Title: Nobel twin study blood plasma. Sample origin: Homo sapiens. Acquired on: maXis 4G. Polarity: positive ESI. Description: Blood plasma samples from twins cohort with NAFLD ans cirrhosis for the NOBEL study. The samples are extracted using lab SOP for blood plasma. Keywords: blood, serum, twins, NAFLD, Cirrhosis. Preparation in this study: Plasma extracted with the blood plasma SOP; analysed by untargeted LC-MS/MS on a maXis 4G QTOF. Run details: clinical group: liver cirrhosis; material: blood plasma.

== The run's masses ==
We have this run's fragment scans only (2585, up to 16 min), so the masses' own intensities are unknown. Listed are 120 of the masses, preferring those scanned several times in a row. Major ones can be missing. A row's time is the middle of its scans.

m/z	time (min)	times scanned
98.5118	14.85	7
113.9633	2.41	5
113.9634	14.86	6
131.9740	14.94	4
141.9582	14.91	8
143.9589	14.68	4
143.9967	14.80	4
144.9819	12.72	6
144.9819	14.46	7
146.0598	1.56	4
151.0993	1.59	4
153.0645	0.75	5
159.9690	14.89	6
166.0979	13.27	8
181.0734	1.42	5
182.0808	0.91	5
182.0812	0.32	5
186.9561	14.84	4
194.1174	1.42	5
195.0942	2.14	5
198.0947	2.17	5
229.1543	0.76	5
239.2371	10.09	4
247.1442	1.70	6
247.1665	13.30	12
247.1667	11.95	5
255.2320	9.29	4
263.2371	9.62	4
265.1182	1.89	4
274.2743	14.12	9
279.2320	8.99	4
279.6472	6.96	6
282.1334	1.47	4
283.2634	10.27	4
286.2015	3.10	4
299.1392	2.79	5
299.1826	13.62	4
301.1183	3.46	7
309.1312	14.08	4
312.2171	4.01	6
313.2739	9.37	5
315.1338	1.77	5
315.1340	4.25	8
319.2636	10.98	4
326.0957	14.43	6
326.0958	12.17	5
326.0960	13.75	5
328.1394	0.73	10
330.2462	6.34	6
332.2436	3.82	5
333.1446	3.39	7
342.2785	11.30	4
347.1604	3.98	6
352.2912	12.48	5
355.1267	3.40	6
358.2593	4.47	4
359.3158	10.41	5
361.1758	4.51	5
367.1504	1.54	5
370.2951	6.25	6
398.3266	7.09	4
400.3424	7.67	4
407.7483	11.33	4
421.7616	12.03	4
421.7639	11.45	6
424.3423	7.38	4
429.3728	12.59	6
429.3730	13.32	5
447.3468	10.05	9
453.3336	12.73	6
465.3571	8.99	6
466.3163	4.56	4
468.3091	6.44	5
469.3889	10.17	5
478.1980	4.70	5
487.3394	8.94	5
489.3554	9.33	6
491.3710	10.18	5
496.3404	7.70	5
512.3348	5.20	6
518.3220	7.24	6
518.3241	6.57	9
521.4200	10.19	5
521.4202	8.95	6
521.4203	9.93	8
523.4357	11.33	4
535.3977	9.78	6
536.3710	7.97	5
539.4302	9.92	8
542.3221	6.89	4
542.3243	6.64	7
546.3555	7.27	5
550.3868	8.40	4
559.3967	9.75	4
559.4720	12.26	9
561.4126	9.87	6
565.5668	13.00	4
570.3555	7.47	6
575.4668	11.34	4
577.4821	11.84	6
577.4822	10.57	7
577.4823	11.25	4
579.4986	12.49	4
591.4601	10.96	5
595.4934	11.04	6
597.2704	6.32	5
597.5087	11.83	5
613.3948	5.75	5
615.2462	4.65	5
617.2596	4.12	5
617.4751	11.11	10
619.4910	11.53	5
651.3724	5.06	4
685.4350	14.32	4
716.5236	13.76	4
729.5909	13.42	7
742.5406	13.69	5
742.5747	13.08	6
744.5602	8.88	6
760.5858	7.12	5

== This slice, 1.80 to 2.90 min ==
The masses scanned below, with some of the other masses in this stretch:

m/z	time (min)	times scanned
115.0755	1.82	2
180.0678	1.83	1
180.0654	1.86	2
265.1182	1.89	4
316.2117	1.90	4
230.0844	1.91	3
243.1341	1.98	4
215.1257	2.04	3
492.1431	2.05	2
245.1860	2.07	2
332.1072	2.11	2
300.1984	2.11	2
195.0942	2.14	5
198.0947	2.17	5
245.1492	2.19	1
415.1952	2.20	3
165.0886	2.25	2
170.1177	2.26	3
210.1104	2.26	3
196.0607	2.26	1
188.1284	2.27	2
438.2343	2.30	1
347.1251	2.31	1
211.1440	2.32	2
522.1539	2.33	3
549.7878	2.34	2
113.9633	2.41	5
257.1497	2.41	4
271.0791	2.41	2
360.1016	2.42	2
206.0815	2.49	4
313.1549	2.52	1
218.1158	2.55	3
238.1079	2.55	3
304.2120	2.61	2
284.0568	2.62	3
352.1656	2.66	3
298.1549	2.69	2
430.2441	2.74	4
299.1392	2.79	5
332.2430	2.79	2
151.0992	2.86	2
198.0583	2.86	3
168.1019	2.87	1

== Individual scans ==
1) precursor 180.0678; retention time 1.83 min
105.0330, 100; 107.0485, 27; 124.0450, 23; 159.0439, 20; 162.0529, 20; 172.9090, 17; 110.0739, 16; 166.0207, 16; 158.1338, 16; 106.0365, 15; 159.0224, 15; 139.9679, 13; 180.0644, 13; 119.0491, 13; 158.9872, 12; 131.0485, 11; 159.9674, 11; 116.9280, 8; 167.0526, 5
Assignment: No annotation.

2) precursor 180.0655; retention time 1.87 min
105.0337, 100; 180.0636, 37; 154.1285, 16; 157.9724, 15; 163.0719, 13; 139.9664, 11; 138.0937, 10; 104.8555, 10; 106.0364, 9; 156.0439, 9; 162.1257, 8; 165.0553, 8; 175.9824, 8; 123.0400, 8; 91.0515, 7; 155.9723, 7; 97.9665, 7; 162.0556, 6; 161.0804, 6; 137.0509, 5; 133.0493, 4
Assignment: Composition C9H10NO3+; not identified further. (p = 0.99).
Assigned peaks: 105.0337 C7H5O+ (C2H5NO2 lost); 162.0556 C9H8NO2+ (H2O lost); 180.0636 precursor

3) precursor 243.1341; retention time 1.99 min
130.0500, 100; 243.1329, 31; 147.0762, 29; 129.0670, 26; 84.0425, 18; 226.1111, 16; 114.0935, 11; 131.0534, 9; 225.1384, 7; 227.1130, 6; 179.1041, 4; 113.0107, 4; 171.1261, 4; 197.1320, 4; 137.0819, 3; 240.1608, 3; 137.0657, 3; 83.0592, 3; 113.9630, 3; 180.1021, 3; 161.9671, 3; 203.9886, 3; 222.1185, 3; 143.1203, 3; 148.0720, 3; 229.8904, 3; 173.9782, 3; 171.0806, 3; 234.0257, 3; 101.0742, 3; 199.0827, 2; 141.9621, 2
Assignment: C11H19N2O4+; most likely C11H18N2O4 as [M+H]+. No structure assigned. (p = 0.93). Likely class: Carboxylic acids and derivatives.
Assigned peaks: 130.0500 C5H8NO3+; 147.0762 C5H11N2O3+ (C6H8O lost); 243.1329 precursor

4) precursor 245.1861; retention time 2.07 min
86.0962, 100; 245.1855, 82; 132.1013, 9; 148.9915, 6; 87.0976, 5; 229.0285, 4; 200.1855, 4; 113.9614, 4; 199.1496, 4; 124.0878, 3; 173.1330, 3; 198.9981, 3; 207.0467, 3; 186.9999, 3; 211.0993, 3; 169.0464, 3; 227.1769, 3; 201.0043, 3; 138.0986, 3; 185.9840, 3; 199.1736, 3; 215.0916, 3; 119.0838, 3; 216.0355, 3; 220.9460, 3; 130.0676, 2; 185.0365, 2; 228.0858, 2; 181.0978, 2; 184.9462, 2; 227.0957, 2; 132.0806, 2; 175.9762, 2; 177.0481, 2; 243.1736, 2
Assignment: C12H25N2O3+; most likely C12H24N2O3 as [M+H]+. No structure assigned. (p = 0.96). Likely class: Carboxylic acids and derivatives.
Assigned peaks: 86.0962 C5H12N+; 132.1013 C6H14NO2+; 245.1855 precursor
Structure candidates for C12H24N2O3 [M+H]+, most likely first: Leucylleucine, CC(C)CC(N)C(=O)NC(CC(C)C)C(=O)O 0.26; H-Leu-Ile-OH, CCC(C)C(NC(=O)C(N)CC(C)C)C(=O)O 0.07; H-Ile-Leu-OH, CCC(C)C(N)C(=O)NC(CC(C)C)C(=O)O 0.05; not listed 0.62

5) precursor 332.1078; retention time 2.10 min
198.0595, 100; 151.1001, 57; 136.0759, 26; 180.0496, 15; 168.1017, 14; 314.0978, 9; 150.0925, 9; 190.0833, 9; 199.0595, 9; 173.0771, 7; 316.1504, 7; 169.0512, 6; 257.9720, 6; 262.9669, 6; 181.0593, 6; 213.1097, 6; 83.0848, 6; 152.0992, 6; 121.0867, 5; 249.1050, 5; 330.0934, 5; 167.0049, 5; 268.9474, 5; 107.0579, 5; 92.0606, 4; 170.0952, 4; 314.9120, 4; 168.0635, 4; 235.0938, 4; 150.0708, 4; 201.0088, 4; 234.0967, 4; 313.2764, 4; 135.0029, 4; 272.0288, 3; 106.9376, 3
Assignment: Fragments with one fitting formula: 136.0759 C8H10NO+.

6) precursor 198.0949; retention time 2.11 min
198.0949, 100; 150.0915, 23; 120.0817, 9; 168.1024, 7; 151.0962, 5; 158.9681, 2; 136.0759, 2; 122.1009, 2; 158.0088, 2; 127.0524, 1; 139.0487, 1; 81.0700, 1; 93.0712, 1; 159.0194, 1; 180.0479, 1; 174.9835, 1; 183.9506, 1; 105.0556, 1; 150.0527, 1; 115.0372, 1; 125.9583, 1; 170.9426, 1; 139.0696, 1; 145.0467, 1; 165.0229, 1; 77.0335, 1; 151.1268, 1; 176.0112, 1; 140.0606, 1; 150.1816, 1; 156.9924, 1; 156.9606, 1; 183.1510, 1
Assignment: Ion formula probably C10H16NOS+.

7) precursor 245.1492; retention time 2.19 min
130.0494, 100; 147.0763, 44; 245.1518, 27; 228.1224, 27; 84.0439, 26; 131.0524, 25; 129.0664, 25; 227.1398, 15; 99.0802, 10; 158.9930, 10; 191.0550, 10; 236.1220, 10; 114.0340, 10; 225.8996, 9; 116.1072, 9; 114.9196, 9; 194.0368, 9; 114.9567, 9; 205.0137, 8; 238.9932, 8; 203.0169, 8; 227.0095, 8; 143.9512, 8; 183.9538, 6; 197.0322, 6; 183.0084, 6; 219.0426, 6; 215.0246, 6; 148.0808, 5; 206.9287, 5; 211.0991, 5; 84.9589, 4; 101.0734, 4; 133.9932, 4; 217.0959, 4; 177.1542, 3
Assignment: [M+H]+ of C11H20N2O4; probably hexanoylglutamine, CCCCCC(=O)NC(CCC(N)=O)C(=O)O or a near isomer. (p = 0.72). Likely class: Carboxylic acids and derivatives.
Assigned peaks: 84.0439 C4H6NO+; 99.0802 C6H11O+; 116.1072 C6H14NO+; 129.0664 C5H9N2O2+; 130.0494 C5H8NO3+; 147.0763 C5H11N2O3+ (C6H10O lost); 228.1224 C11H18NO4+ (NH3 lost); 245.1518 precursor
Structure candidates for C11H20N2O4 [M+H]+, most likely first: hexanoylglutamine, CCCCCC(=O)NC(CCC(N)=O)C(=O)O 0.32; isocaproylglutamine, CC(C)CCC(=O)NC(CCC(N)=O)C(=O)O 0.07; not listed 0.61

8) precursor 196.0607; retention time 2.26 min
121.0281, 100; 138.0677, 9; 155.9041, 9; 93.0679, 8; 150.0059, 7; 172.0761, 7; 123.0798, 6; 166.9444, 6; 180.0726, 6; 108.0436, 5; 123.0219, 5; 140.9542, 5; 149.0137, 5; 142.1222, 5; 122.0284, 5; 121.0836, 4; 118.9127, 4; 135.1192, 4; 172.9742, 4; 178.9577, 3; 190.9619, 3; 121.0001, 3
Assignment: Composition C9H10NO4+; not identified further. (p = 0.98).
Assigned peaks: 108.0436 C6H6NO+ (C3H4O3 lost); 121.0281 C7H5O2+ (C2H5NO2 lost)

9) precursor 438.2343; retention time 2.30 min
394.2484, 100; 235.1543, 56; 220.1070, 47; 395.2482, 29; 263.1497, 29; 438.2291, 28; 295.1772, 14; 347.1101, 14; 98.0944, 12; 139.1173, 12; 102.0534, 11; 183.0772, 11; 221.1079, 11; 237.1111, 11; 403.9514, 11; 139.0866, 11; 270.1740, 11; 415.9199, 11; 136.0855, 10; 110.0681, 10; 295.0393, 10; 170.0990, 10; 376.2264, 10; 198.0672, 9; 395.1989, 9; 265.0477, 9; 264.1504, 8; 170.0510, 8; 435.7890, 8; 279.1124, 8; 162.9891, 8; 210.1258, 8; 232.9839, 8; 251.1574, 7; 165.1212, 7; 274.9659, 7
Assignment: Neutral losses: C8H13NO5 to 235.1543. Fragments with one fitting formula: 139.0866 C7H11N2O+.

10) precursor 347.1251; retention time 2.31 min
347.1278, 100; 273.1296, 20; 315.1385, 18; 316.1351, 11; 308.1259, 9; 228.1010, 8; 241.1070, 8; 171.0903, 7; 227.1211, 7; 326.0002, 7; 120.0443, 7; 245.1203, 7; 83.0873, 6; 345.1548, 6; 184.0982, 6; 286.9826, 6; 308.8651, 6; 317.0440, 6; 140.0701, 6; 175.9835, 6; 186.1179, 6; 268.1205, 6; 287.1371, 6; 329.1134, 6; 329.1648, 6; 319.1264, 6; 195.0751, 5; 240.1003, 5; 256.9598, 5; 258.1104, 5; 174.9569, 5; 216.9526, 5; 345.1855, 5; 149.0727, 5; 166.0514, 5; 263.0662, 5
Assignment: Neutral losses: H2O to 329.1134. Fragments with one fitting formula: 140.0701 C7H10NO2+.

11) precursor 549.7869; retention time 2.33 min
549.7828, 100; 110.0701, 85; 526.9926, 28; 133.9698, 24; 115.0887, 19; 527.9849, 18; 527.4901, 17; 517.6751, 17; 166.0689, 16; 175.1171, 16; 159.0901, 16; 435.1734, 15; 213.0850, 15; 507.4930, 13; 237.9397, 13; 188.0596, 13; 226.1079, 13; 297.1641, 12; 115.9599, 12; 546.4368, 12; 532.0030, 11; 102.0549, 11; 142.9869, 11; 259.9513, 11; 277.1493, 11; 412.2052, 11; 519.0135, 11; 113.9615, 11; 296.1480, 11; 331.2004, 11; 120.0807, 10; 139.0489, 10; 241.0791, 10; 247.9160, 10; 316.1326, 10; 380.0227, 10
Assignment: Fragments with one fitting formula: 120.0807 C8H10N+, 102.0549 C4H8NO2+.

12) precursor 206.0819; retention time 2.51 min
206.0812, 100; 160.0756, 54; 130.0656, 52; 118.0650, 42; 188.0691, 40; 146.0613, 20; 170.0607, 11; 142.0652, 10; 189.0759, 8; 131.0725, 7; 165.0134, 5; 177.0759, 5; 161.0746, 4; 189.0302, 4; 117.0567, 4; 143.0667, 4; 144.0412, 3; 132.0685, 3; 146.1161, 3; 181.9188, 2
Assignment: [M+H]+, C11H11NO3, O=C(O)C(O)Cc1c[nH]c2ccccc12, Indolelactic acid [level 2]. Compound class: Indoles and derivatives.
Assigned peaks: 118.0650 C8H8N+ from *c1c[nH]c2ccccc12; 130.0656 C9H8N+ indolylmethyl (quinolinium); 131.0725 C9H9N+•; 142.0652 C10H8N+ (CH2O2 + H2O lost); 160.0756 C10H10NO+ (CH2O2 lost); 170.0607 C11H8NO+ (2 H2O lost); 206.0812 precursor

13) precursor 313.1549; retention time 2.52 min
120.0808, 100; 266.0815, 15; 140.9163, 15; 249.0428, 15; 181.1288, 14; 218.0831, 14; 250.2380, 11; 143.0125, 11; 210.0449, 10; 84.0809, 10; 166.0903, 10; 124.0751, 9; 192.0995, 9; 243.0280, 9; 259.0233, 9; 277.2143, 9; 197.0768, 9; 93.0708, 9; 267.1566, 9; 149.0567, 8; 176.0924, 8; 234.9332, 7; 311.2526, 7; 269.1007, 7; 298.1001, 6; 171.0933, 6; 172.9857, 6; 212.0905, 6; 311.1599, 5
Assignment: C18H21N2O3+; most likely C18H20N2O3 as [M+H]+. No structure assigned. (p = 0.99). Likely class: Carboxylic acids and derivatives.
Assigned peaks: 84.0809 C5H10N+; 120.0808 C8H10N+; 124.0751 C7H10NO+; 218.0831 C15H10N2+•
Structure candidates for C18H20N2O3 [M+H]+, most likely first: Phe-Phe, NC(Cc1ccccc1)C(=O)NC(Cc1ccccc1)C(=O)O 0.36; Cc1ccc(NC(=O)NC(Cc2ccccc2)C(=O)O)cc1C 0.07; not listed 0.57

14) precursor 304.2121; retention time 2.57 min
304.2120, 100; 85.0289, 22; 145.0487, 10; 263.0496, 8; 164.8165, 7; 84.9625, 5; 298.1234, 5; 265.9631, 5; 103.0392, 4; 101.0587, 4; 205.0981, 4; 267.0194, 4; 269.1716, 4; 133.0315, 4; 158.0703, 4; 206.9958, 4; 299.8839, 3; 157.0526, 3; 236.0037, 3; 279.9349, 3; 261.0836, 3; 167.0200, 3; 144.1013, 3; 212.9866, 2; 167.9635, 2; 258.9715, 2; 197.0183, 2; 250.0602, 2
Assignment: [M+H]+ of CAR 8:0;O, C15H29NO5 (rule-based lipid annotation).
Assigned peaks: 85.0289 C4H5O2+; 101.0587 C5H9O2+; 103.0392 C4H7O3+; 144.1013 C7H14NO2+; 145.0487 C6H9O4+; 304.2120 precursor

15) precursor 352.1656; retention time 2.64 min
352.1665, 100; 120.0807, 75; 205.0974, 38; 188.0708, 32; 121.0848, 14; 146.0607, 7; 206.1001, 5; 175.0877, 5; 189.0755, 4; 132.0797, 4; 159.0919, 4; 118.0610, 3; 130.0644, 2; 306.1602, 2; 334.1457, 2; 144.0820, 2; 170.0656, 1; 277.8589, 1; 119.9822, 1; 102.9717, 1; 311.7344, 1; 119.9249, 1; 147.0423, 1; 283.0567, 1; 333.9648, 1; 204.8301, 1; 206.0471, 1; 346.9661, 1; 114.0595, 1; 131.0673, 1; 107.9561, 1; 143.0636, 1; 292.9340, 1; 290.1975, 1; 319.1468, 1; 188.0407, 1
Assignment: H-phe-trp-oh, C20H21N3O3, [M+H]+, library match (level 2). SMILES NC(Cc1ccccc1)C(=O)NC(Cc1c[nH]c2ccccc12)C(=O)O. Belongs to Organic acids and derivatives > Carboxylic acids and derivatives.
Assigned peaks: 118.0610 C3H8N3O2+; 120.0807 C8H10N+ phenylalanine immonium; 130.0644 C9H8N+ indolylmethyl (quinolinium); 132.0797 C9H10N+ from *Cc1c[nH]c2ccccc12; 146.0607 C9H8NO+; 159.0919 C10H11N2+ tryptophan immonium; 188.0708 C11H10NO2+ from *C(Cc1c[nH]c2ccccc12)C(=O)O; 205.0974 C11H13N2O2+ from *NC(Cc1c[nH]c2ccccc12)C(=O)O; 306.1602 C19H20N3O+ (CH2O2 lost); 352.1665 precursor

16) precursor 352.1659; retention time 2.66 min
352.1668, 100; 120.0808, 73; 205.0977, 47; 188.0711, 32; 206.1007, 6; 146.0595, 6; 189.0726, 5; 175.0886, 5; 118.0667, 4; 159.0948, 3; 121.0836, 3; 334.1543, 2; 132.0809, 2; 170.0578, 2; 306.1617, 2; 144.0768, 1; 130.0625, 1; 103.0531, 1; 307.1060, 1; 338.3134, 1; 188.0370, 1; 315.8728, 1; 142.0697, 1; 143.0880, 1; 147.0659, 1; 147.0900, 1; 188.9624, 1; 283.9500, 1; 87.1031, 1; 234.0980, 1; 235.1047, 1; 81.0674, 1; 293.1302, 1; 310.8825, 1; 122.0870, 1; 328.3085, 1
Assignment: Neutral formula C20H21N3O3 ([M+H]+); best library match H-phe-trp-oh, SMILES NC(Cc1ccccc1)C(=O)NC(Cc1c[nH]c2ccccc12)C(=O)O. (Organic acids and derivatives > Carboxylic acids and derivatives).
Assigned peaks: 120.0808 C8H10N+ phenylalanine immonium; 146.0595 C9H8NO+; 188.0711 C11H10NO2+ from *C(Cc1c[nH]c2ccccc12)C(=O)O; 205.0977 C11H13N2O2+ from *NC(Cc1c[nH]c2ccccc12)C(=O)O; 352.1668 precursor

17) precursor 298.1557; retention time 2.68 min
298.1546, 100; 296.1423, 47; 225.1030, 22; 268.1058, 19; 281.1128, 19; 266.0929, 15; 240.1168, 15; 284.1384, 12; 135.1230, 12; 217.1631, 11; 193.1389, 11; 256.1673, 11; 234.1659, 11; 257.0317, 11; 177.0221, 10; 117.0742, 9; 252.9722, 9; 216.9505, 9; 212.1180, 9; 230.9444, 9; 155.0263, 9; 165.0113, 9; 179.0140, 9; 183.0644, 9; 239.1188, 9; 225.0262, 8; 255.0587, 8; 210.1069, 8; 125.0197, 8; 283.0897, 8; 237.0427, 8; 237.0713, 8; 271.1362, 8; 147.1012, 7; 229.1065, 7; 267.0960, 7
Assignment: No annotation.

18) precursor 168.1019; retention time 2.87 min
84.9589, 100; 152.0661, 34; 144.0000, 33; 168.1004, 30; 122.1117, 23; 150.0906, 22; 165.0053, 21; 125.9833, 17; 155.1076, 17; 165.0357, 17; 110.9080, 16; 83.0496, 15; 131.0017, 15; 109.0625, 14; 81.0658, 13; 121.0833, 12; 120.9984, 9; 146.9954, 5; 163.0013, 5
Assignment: C9H14NO2+; most likely C9H13NO2 as [M+H]+. No structure assigned. Much of the strong signal is not assigned to this ion.

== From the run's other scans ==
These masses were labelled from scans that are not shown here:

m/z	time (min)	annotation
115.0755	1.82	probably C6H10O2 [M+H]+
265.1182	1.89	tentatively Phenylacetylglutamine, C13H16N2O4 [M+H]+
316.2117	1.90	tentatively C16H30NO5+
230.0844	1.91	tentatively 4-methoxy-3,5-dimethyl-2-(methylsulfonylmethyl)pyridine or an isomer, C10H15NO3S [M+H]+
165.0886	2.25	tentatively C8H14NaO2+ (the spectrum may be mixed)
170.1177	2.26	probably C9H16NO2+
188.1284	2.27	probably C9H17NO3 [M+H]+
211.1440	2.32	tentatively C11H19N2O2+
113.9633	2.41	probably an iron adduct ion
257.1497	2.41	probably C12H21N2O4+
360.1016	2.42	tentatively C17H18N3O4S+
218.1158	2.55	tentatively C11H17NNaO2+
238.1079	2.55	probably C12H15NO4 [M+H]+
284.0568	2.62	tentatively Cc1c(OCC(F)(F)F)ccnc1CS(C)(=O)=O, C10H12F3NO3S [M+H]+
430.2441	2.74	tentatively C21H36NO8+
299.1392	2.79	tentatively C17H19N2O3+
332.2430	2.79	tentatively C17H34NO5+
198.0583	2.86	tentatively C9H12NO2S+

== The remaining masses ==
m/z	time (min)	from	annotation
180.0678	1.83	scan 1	unassigned
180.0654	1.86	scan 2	C9H10NO3+
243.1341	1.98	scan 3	probably C11H18N2O4 [M+H]+
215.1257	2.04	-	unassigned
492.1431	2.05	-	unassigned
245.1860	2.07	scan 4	probably C12H24N2O3 [M+H]+
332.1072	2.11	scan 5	unassigned
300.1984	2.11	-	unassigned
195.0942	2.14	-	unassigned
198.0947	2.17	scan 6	tentatively C10H16NOS+
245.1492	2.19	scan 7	likely hexanoylglutamine or an isomer, C11H20N2O4 [M+H]+
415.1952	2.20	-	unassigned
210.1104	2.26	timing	probably [M+Na]+ of the molecule that gives 188.1284 (C9H17NO3)
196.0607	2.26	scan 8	C9H10NO4+
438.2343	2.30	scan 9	unassigned
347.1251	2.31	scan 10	unassigned
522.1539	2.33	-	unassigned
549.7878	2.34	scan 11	unassigned
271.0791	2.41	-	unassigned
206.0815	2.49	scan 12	putatively Indolelactic acid, C11H11NO3 [M+H]+
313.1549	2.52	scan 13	probably C18H20N2O3 [M+H]+
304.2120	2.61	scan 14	CAR 8:0;O, C15H29NO5 [M+H]+
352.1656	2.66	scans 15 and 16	putatively H-phe-trp-oh, C20H21N3O3 [M+H]+
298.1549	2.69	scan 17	unassigned
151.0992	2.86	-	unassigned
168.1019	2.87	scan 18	probably C9H13NO2 [M+H]+ (the spectrum may be mixed)

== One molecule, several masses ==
- At 2.27 min, 2 masses probably come from one molecule, C9H17NO3: 188.1284 [M+H]+ and 210.1104 [M+Na]+.